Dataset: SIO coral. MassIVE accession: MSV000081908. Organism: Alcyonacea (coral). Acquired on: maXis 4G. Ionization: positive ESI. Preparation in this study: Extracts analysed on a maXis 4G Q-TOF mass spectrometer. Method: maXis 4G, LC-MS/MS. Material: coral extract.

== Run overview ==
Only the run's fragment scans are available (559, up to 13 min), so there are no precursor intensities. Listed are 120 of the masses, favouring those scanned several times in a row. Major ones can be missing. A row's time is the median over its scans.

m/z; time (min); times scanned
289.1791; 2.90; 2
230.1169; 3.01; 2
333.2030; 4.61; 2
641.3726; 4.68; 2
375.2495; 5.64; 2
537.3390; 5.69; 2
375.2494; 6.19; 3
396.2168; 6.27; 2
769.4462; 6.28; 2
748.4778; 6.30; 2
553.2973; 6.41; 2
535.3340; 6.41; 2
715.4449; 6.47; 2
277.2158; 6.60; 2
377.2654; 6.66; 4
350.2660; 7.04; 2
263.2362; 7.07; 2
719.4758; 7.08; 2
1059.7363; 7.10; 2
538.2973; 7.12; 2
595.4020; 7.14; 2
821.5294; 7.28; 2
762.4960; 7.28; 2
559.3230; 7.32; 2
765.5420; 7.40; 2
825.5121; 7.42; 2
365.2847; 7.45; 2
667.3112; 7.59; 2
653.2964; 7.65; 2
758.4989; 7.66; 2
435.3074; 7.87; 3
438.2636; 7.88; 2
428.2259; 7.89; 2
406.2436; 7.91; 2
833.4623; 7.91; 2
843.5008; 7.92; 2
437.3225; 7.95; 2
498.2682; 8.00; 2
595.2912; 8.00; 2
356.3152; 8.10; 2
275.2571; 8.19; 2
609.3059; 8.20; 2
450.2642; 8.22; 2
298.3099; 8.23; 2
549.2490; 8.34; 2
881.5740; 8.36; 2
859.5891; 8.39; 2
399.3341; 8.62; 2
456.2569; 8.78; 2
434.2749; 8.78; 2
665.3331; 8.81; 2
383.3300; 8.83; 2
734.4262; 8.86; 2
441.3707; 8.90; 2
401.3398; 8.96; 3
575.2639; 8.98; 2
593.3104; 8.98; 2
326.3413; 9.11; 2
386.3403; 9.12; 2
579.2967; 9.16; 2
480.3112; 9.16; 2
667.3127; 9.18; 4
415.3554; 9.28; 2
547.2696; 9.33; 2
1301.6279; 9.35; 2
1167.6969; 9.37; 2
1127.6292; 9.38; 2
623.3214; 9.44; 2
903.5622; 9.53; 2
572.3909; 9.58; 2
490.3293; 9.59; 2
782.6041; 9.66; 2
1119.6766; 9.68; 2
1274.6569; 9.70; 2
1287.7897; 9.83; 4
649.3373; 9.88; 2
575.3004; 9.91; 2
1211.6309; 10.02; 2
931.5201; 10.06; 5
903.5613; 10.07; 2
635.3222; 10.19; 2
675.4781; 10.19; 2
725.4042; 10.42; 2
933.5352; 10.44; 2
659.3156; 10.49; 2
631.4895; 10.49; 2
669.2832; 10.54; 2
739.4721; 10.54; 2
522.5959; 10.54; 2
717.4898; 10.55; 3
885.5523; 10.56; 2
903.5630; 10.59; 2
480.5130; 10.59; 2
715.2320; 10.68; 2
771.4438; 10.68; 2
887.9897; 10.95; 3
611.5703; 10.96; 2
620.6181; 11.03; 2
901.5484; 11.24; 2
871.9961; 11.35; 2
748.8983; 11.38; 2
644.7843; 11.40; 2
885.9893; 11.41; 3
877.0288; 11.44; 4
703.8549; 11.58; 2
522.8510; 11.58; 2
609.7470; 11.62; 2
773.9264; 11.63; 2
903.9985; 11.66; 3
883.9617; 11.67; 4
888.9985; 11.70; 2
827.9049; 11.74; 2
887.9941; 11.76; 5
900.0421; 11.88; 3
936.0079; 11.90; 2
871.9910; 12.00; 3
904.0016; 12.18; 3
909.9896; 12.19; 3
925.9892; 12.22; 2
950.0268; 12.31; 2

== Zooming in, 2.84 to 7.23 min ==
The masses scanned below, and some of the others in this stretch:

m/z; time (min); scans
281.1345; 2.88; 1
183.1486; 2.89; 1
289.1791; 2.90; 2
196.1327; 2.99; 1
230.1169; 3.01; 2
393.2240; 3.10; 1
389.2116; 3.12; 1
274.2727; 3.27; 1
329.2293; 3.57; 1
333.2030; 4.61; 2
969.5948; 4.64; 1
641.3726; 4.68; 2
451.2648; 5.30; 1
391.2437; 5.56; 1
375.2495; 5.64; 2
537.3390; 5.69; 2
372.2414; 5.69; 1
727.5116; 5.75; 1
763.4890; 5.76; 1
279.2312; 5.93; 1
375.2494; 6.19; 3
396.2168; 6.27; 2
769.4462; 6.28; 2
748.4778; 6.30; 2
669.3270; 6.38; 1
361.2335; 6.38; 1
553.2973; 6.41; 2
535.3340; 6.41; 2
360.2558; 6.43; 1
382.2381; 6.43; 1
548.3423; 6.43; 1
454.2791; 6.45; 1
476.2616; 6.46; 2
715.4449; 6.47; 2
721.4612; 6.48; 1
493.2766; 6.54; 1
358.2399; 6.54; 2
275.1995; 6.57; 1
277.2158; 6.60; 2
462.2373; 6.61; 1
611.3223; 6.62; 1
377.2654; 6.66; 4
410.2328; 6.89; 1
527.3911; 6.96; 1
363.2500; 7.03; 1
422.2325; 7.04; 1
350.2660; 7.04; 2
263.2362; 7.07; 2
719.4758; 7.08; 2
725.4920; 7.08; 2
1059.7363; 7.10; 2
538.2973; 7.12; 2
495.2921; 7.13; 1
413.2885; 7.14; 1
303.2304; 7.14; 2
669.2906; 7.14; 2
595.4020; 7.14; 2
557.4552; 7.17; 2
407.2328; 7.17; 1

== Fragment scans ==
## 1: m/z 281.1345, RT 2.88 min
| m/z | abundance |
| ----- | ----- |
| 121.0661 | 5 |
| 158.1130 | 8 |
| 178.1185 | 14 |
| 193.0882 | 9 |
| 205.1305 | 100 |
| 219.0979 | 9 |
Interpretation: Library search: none. Formula candidates: C10H21N2O7+ 0.15.

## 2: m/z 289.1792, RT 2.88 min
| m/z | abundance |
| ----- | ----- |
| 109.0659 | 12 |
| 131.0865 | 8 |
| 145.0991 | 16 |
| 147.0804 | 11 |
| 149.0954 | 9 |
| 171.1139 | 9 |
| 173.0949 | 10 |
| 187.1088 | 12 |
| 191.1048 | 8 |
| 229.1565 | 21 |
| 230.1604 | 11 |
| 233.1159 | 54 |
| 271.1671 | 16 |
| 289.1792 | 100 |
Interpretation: Composition C18H25O3+; not identified further. A better scan would help confirm this.

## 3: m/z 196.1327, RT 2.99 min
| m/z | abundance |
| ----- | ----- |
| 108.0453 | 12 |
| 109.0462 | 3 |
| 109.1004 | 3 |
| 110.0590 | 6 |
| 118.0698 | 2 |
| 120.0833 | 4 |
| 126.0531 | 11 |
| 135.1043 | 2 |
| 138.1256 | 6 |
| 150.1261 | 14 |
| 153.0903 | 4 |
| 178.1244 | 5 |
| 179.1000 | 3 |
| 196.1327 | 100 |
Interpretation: Composition C11H18NO2+; not identified further.

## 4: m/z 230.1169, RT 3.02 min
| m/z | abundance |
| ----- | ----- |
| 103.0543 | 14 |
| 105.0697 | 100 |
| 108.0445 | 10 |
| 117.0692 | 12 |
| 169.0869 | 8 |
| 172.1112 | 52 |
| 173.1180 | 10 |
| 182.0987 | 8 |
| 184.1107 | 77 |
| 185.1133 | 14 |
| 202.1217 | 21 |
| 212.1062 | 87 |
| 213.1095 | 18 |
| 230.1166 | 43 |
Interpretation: C14H16NO2+; most likely C14H15NO2 as [M+H]+. No structure assigned.
Fragment ions: 103.0543 C8H7+ loss of C6H9NO2 | 105.0697 C8H9+ loss of C6H7NO2 | 108.0445 C6H6NO+ loss of C8H10O | 117.0692 C9H9+ loss of C5H7NO2 | 172.1112 C12H14N+ loss of C2H2O2 | 184.1107 C13H14N+ loss of CH2O2 | 202.1217 C13H16NO+ loss of CO | 212.1062 C14H14NO+ loss of H2O | 230.1166 C14H16NO2+ precursor

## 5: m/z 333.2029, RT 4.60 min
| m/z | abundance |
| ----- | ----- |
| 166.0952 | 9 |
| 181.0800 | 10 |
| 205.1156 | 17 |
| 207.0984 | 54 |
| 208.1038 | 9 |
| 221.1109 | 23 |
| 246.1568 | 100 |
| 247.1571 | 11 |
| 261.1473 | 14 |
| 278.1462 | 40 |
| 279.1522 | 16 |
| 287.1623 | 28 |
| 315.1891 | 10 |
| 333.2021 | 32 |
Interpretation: Tentative composition C18H30NaO4+.

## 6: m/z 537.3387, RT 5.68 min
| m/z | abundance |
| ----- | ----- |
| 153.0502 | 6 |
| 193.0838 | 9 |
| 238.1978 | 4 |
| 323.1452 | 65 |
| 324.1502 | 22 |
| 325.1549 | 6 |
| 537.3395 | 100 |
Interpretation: [M+Na]+ of C28H50O8; best candidate, uncertain: CC(C)(C)CC(C)(C)c1ccc(OCCOCCOCCOCCOCCOCCOCCO)cc1. A better scan would help confirm this.
Fragment ions: 193.0838 C9H14NaO3+ | 323.1452 C15H24NaO6+ | 537.3395 C28H50NaO8+ precursor
Possible structures for C28H50O8 [M+Na]+ (probability): CC(C)(C)CC(C)(C)c1ccc(OCCOCCOCCOCCOCCOCCOCCO)cc1: 0.62 | none of these: 0.38

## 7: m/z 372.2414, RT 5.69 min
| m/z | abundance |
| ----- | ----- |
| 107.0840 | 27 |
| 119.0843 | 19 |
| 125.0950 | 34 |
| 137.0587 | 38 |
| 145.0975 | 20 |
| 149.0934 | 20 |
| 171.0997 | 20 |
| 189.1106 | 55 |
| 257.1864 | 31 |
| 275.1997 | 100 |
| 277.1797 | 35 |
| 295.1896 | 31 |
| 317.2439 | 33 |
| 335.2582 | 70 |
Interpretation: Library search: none. No formula scored well. Small ions: 119.0843 C9H11+.

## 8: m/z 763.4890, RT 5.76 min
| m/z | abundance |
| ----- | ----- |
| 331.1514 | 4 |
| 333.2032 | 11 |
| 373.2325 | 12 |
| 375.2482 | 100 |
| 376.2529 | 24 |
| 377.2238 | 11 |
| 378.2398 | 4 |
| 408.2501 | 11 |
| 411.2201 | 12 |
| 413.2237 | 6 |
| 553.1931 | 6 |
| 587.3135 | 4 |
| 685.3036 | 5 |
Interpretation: Tentative composition C43H72O9P+.

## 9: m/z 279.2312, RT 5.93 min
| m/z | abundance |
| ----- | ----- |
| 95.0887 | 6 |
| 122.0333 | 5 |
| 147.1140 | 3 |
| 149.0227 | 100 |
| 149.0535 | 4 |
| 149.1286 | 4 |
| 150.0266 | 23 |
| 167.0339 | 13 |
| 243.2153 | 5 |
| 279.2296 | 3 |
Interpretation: Tentative composition C18H31O2+. The call may need more than this one scan. Some main peaks are unassigned, so the spectrum may be mixed.

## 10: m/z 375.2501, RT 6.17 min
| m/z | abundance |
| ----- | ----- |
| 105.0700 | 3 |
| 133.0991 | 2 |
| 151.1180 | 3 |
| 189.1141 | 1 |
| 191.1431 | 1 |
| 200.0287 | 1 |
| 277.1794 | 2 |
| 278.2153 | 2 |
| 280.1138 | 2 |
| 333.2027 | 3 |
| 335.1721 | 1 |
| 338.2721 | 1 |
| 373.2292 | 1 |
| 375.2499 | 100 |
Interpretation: Tentative composition C21H36NaO4+.

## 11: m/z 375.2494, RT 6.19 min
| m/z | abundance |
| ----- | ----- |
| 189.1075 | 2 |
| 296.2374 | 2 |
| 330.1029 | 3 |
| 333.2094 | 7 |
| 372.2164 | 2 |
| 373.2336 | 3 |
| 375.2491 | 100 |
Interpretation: Tentative composition C21H36NaO4+. A better scan would help confirm this.

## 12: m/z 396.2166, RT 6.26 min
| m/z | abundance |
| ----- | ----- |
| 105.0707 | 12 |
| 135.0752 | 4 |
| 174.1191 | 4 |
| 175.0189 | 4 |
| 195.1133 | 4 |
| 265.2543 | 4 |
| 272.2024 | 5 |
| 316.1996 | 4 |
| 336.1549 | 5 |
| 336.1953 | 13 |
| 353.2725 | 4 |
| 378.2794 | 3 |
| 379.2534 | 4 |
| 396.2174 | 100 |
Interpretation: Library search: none. No formula scored well. Mass differences fit C2H4O2 to 336.1953.

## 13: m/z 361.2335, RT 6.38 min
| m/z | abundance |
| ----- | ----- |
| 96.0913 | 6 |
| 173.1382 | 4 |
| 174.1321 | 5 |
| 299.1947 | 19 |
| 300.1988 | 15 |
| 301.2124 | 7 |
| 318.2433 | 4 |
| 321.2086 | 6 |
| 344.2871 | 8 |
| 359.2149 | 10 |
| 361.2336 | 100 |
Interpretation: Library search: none. No formula scored well. Mass differences fit C2H4O2 to 301.2124. Small ions: 173.1382 C7H17N4O+.

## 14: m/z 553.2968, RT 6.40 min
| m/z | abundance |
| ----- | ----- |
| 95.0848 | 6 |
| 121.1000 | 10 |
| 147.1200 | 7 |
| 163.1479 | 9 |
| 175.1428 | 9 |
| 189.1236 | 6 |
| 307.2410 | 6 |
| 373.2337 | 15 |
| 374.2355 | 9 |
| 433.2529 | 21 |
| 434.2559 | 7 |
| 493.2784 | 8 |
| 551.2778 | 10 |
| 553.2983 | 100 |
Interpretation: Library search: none. No formula scored well. Mass differences fit C6H12O6 to 373.2337. Small ions: 163.1479 C12H19+, 121.1000 C9H13+, 95.0848 C7H11+.

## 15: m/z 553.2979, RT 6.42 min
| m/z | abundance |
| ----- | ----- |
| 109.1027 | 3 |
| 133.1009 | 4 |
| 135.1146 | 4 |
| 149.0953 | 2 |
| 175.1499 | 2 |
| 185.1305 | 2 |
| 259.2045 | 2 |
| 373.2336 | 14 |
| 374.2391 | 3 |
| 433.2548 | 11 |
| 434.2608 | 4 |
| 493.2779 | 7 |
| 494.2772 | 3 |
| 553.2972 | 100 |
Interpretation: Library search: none. No formula scored well. Mass differences fit C2H4O2 to 493.2779, C6H12O6 to 373.2336. Small ions: 133.1009 C10H13+.

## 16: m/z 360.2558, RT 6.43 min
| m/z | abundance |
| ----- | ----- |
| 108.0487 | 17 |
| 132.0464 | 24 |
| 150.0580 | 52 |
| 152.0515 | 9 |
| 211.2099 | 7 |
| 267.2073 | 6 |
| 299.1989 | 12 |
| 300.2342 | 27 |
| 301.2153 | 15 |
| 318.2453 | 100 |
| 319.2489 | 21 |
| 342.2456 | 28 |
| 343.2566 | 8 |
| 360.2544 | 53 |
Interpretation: Tentative composition C19H38NO3S+.
Fragment ions: 132.0464 C5H10NOS+ | 150.0580 C5H12NO2S+ | 152.0515 C8H10NS+ | 300.2342 C17H34NOS+ loss of C2H4O2 | 318.2453 C17H36NO2S+ loss of C2H2O | 342.2456 C19H36NO2S+ loss of H2O | 360.2544 C19H38NO3S+ precursor

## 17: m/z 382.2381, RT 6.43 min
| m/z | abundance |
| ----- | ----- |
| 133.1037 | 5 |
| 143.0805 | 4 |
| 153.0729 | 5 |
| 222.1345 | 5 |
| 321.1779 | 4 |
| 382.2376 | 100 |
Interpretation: Tentative composition C19H37NNaO3S+. Another ion of the same compound would help confirm this.

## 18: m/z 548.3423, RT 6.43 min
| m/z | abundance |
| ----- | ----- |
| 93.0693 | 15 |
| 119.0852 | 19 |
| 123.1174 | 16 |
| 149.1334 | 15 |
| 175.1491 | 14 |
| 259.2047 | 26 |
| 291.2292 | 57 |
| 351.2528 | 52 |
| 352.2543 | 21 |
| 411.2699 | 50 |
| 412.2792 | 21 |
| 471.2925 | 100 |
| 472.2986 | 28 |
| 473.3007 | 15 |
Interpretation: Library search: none. No formula scored well. Small ions: 119.0852 C9H11+, 93.0693 C7H9+.

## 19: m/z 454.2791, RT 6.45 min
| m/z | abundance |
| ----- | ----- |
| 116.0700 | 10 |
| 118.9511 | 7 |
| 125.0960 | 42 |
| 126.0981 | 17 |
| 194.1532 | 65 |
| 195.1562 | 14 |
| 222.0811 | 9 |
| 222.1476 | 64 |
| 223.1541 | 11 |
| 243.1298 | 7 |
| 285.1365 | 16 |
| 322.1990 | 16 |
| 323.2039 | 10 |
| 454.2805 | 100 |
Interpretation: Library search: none. No formula scored well. Small ions: 125.0960 C8H13O+, 116.0700 C5H10NO2+.

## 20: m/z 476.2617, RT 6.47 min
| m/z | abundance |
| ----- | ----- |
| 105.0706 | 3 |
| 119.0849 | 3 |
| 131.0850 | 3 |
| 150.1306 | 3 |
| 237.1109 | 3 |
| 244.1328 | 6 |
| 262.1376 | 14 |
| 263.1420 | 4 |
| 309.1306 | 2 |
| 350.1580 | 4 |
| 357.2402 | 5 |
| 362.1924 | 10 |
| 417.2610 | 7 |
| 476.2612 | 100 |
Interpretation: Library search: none. No formula scored well. Small ions: 131.0850 C10H11+, 119.0849 C9H11+.

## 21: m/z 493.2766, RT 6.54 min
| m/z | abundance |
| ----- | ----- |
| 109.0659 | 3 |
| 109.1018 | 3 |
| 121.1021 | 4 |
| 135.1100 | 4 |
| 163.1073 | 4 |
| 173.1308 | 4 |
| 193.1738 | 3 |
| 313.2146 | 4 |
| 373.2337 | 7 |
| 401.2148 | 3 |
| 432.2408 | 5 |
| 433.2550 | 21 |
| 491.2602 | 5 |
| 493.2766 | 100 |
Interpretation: C25H42NaO8+; most likely C25H42O8 as [M+Na]+. No structure assigned.

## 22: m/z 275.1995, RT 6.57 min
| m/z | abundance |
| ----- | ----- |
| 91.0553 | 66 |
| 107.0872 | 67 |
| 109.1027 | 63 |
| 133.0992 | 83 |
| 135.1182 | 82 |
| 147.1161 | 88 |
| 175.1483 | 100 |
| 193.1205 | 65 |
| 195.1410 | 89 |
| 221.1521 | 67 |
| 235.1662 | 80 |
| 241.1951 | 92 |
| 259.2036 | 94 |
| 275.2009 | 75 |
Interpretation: C18H27O2+; most likely C18H26O2 as [M+H]+. No structure assigned.

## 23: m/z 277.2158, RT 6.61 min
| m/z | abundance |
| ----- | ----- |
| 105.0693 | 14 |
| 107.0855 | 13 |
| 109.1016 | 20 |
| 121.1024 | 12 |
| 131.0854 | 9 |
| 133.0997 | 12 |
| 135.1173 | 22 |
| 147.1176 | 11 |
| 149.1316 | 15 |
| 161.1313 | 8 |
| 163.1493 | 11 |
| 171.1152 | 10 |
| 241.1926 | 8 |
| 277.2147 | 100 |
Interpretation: Composition C18H29O2+; not identified further. A better scan would help confirm this.
Fragment ions: 105.0693 C8H9+ loss of C10H20O2 | 107.0855 C8H11+ loss of C10H18O2 | 109.1016 C8H13+ loss of C10H16O2 | 131.0854 C10H11+ loss of C8H18O2 | 133.0997 C10H13+ loss of C8H16O2 | 135.1173 C10H15+ loss of C8H14O2 | 149.1316 C11H17+ loss of C7H12O2 | 161.1313 C12H17+ loss of C6H12O2 | 277.2147 C18H29O2+ precursor

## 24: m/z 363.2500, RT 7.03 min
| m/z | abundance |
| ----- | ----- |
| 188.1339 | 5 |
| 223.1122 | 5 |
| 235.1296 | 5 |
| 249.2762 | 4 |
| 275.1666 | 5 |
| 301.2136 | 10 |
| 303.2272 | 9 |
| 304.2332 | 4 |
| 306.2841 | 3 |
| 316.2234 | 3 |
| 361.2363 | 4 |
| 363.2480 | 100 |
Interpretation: Tentative composition C20H36NaO4+.

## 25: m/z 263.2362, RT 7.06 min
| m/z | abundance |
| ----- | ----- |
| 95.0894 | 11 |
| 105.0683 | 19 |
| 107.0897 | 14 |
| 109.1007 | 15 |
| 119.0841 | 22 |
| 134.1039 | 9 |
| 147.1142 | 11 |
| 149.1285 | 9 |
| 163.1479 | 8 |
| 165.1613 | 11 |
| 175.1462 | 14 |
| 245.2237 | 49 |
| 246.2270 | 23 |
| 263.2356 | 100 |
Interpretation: Composition C18H31O+; not identified further.

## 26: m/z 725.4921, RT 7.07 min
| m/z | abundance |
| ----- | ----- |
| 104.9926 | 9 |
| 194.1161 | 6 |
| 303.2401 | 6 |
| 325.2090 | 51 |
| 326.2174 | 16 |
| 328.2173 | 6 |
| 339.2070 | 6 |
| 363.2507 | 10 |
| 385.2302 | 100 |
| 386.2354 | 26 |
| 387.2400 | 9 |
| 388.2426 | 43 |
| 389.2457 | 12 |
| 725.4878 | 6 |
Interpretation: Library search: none. Formula candidates: C39H69N2O10+ 0.09.

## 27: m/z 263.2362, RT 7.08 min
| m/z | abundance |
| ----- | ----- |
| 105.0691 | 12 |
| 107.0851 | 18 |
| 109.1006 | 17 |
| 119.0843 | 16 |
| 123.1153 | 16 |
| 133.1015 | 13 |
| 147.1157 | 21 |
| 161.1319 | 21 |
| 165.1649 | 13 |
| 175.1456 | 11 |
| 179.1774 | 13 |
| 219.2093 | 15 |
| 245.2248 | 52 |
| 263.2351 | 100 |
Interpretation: Composition C18H31O+; not identified further.
Fragment ions: 105.0691 C8H9+ loss of C10H22O | 107.0851 C8H11+ loss of C10H20O | 109.1006 C8H13+ loss of C10H18O | 119.0843 C9H11+ loss of C9H20O | 133.1015 C10H13+ loss of C8H18O | 147.1157 C11H15+ loss of C7H16O | 161.1319 C12H17+ loss of C6H14O | 219.2093 C16H27+ loss of C2H4O | 245.2248 C18H29+ loss of H2O | 263.2351 C18H31O+ precursor

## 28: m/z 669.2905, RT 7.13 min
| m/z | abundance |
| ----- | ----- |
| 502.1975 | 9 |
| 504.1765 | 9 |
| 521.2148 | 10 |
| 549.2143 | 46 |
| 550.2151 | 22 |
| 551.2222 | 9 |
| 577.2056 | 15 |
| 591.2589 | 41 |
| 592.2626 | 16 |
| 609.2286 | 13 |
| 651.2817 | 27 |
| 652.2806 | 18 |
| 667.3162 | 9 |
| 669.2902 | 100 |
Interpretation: C37H41N4O8+; most likely C37H40N4O8 as [M+H]+. No structure assigned. Class: Tetrapyrroles and derivatives.
Fragment ions: 549.2143 C32H29N4O5+ loss of C5H12O3 | 551.2222 C29H33N3O8+• | 577.2056 C35H31NO7+• | 591.2589 C35H35N4O5+ loss of C2H6O3 | 651.2817 C37H39N4O7+ loss of H2O | 669.2902 C37H41N4O8+ precursor

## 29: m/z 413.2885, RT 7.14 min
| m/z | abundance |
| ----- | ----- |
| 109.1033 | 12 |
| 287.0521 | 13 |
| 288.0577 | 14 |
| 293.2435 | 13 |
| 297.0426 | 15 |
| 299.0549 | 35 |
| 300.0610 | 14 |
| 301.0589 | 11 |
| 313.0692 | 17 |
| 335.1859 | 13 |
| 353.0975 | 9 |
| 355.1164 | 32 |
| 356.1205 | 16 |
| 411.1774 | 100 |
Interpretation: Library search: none. No formula scored well.

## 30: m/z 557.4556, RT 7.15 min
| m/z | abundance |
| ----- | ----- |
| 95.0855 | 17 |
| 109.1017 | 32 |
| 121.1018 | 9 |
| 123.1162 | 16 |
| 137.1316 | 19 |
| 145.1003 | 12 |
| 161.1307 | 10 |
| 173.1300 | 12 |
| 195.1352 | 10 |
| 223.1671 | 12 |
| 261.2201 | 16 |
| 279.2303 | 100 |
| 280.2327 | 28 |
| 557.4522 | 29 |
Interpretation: A weak lead: FA 18:3, C18H30O2, [2M+H]+. Another ion of the same compound would help confirm this.
Fragment ions: 95.0855 C7H11+ | 109.1017 C8H13+ | 123.1162 C9H15+ | 137.1316 C10H17+ | 145.1003 C11H13+ | 261.2201 C18H29O+ | 279.2303 C18H31O2+ | 557.4522 C36H61O4+ precursor

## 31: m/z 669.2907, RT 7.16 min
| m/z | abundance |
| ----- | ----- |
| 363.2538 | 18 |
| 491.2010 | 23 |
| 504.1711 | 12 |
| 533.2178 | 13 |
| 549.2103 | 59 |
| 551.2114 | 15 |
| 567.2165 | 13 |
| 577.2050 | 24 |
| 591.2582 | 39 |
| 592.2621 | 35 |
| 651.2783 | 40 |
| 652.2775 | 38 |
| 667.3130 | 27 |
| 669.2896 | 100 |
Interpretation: Tentative composition C37H41N4O8+.
Fragment ions: 549.2103 C32H29N4O5+ loss of C5H12O3 | 551.2114 C28H31N4O8+ loss of C9H10 | 567.2165 C36H29N3O4+• | 577.2050 C35H31NO7+• | 591.2582 C35H35N4O5+ loss of C2H6O3 | 592.2621 C32H38N3O8+ loss of C5H3N | 651.2783 C37H39N4O7+ loss of H2O | 669.2896 C37H41N4O8+ precursor

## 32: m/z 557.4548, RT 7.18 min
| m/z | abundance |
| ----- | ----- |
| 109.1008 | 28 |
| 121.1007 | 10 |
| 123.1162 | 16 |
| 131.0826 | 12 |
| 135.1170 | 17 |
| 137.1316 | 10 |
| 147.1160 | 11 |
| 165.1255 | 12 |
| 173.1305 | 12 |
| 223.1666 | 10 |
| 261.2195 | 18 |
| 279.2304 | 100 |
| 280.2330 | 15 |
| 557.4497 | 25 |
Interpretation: Composition C36H61O4+; not identified further. Class: Fatty Acyls.
Fragment ions: 109.1008 C8H13+ | 121.1007 C9H13+ | 123.1162 C9H15+ | 135.1170 C10H15+ | 137.1316 C10H17+ | 147.1160 C11H15+ | 261.2195 C18H29O+ | 279.2304 C18H31O2+ | 557.4497 C36H61O4+ precursor

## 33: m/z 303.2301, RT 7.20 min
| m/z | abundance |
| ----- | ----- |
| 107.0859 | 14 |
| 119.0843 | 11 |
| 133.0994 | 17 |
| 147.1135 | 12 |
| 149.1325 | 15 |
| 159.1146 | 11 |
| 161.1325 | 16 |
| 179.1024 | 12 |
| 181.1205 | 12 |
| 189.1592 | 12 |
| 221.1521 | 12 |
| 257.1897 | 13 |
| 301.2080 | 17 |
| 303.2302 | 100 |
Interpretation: Tentative composition C20H31O2+.

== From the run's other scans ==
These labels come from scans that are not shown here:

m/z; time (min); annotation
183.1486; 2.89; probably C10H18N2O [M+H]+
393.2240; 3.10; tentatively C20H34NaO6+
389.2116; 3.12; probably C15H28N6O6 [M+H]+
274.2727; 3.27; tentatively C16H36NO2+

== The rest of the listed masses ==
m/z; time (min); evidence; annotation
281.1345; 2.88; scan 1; unlabelled
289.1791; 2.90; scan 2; probably C18H25O3+
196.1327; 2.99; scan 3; probably C11H18NO2+
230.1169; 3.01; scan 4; probably C14H15NO2 [M+H]+
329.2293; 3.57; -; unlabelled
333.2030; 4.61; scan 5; tentatively C18H30NaO4+
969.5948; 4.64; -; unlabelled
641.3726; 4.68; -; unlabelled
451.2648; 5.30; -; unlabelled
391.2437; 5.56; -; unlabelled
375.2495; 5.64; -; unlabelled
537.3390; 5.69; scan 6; tentatively CC(C)(C)CC(C)(C)c1ccc(OCCOCCOCCOCCOCCOCCOCCO)cc1, C28H50O8 [M+Na]+, usually a lab contaminant
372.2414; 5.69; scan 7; unlabelled
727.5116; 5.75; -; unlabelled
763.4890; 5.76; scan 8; tentatively C43H72O9P+
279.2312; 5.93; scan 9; tentatively C18H31O2+ (the spectrum may be mixed)
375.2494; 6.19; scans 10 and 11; tentatively C21H36NaO4+
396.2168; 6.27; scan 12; unlabelled
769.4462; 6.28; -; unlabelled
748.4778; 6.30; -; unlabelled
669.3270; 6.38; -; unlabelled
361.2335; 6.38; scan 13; unlabelled
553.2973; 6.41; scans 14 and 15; unlabelled
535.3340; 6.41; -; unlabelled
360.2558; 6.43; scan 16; tentatively C19H38NO3S+
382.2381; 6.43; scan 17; tentatively C19H37NNaO3S+
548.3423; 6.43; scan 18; unlabelled
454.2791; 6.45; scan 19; unlabelled
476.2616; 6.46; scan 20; unlabelled
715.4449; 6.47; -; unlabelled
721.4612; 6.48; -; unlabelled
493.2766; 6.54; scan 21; probably C25H42O8 [M+Na]+
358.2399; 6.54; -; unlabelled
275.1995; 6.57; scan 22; probably C18H26O2 [M+H]+
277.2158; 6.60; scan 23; probably C18H29O2+
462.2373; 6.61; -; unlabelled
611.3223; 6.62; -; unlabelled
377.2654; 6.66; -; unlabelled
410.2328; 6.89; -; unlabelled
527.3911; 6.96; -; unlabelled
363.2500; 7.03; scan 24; tentatively C20H36NaO4+
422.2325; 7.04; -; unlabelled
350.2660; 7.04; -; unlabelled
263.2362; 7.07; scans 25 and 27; probably C18H31O+
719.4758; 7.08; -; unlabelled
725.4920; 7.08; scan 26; unlabelled
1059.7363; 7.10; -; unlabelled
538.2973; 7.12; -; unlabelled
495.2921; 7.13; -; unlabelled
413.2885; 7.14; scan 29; unlabelled
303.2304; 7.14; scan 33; tentatively C20H31O2+
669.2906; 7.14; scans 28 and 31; probably C37H40N4O8 [M+H]+
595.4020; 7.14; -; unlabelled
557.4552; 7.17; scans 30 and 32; tentatively FA 18:3, C18H30O2 [2M+H]+
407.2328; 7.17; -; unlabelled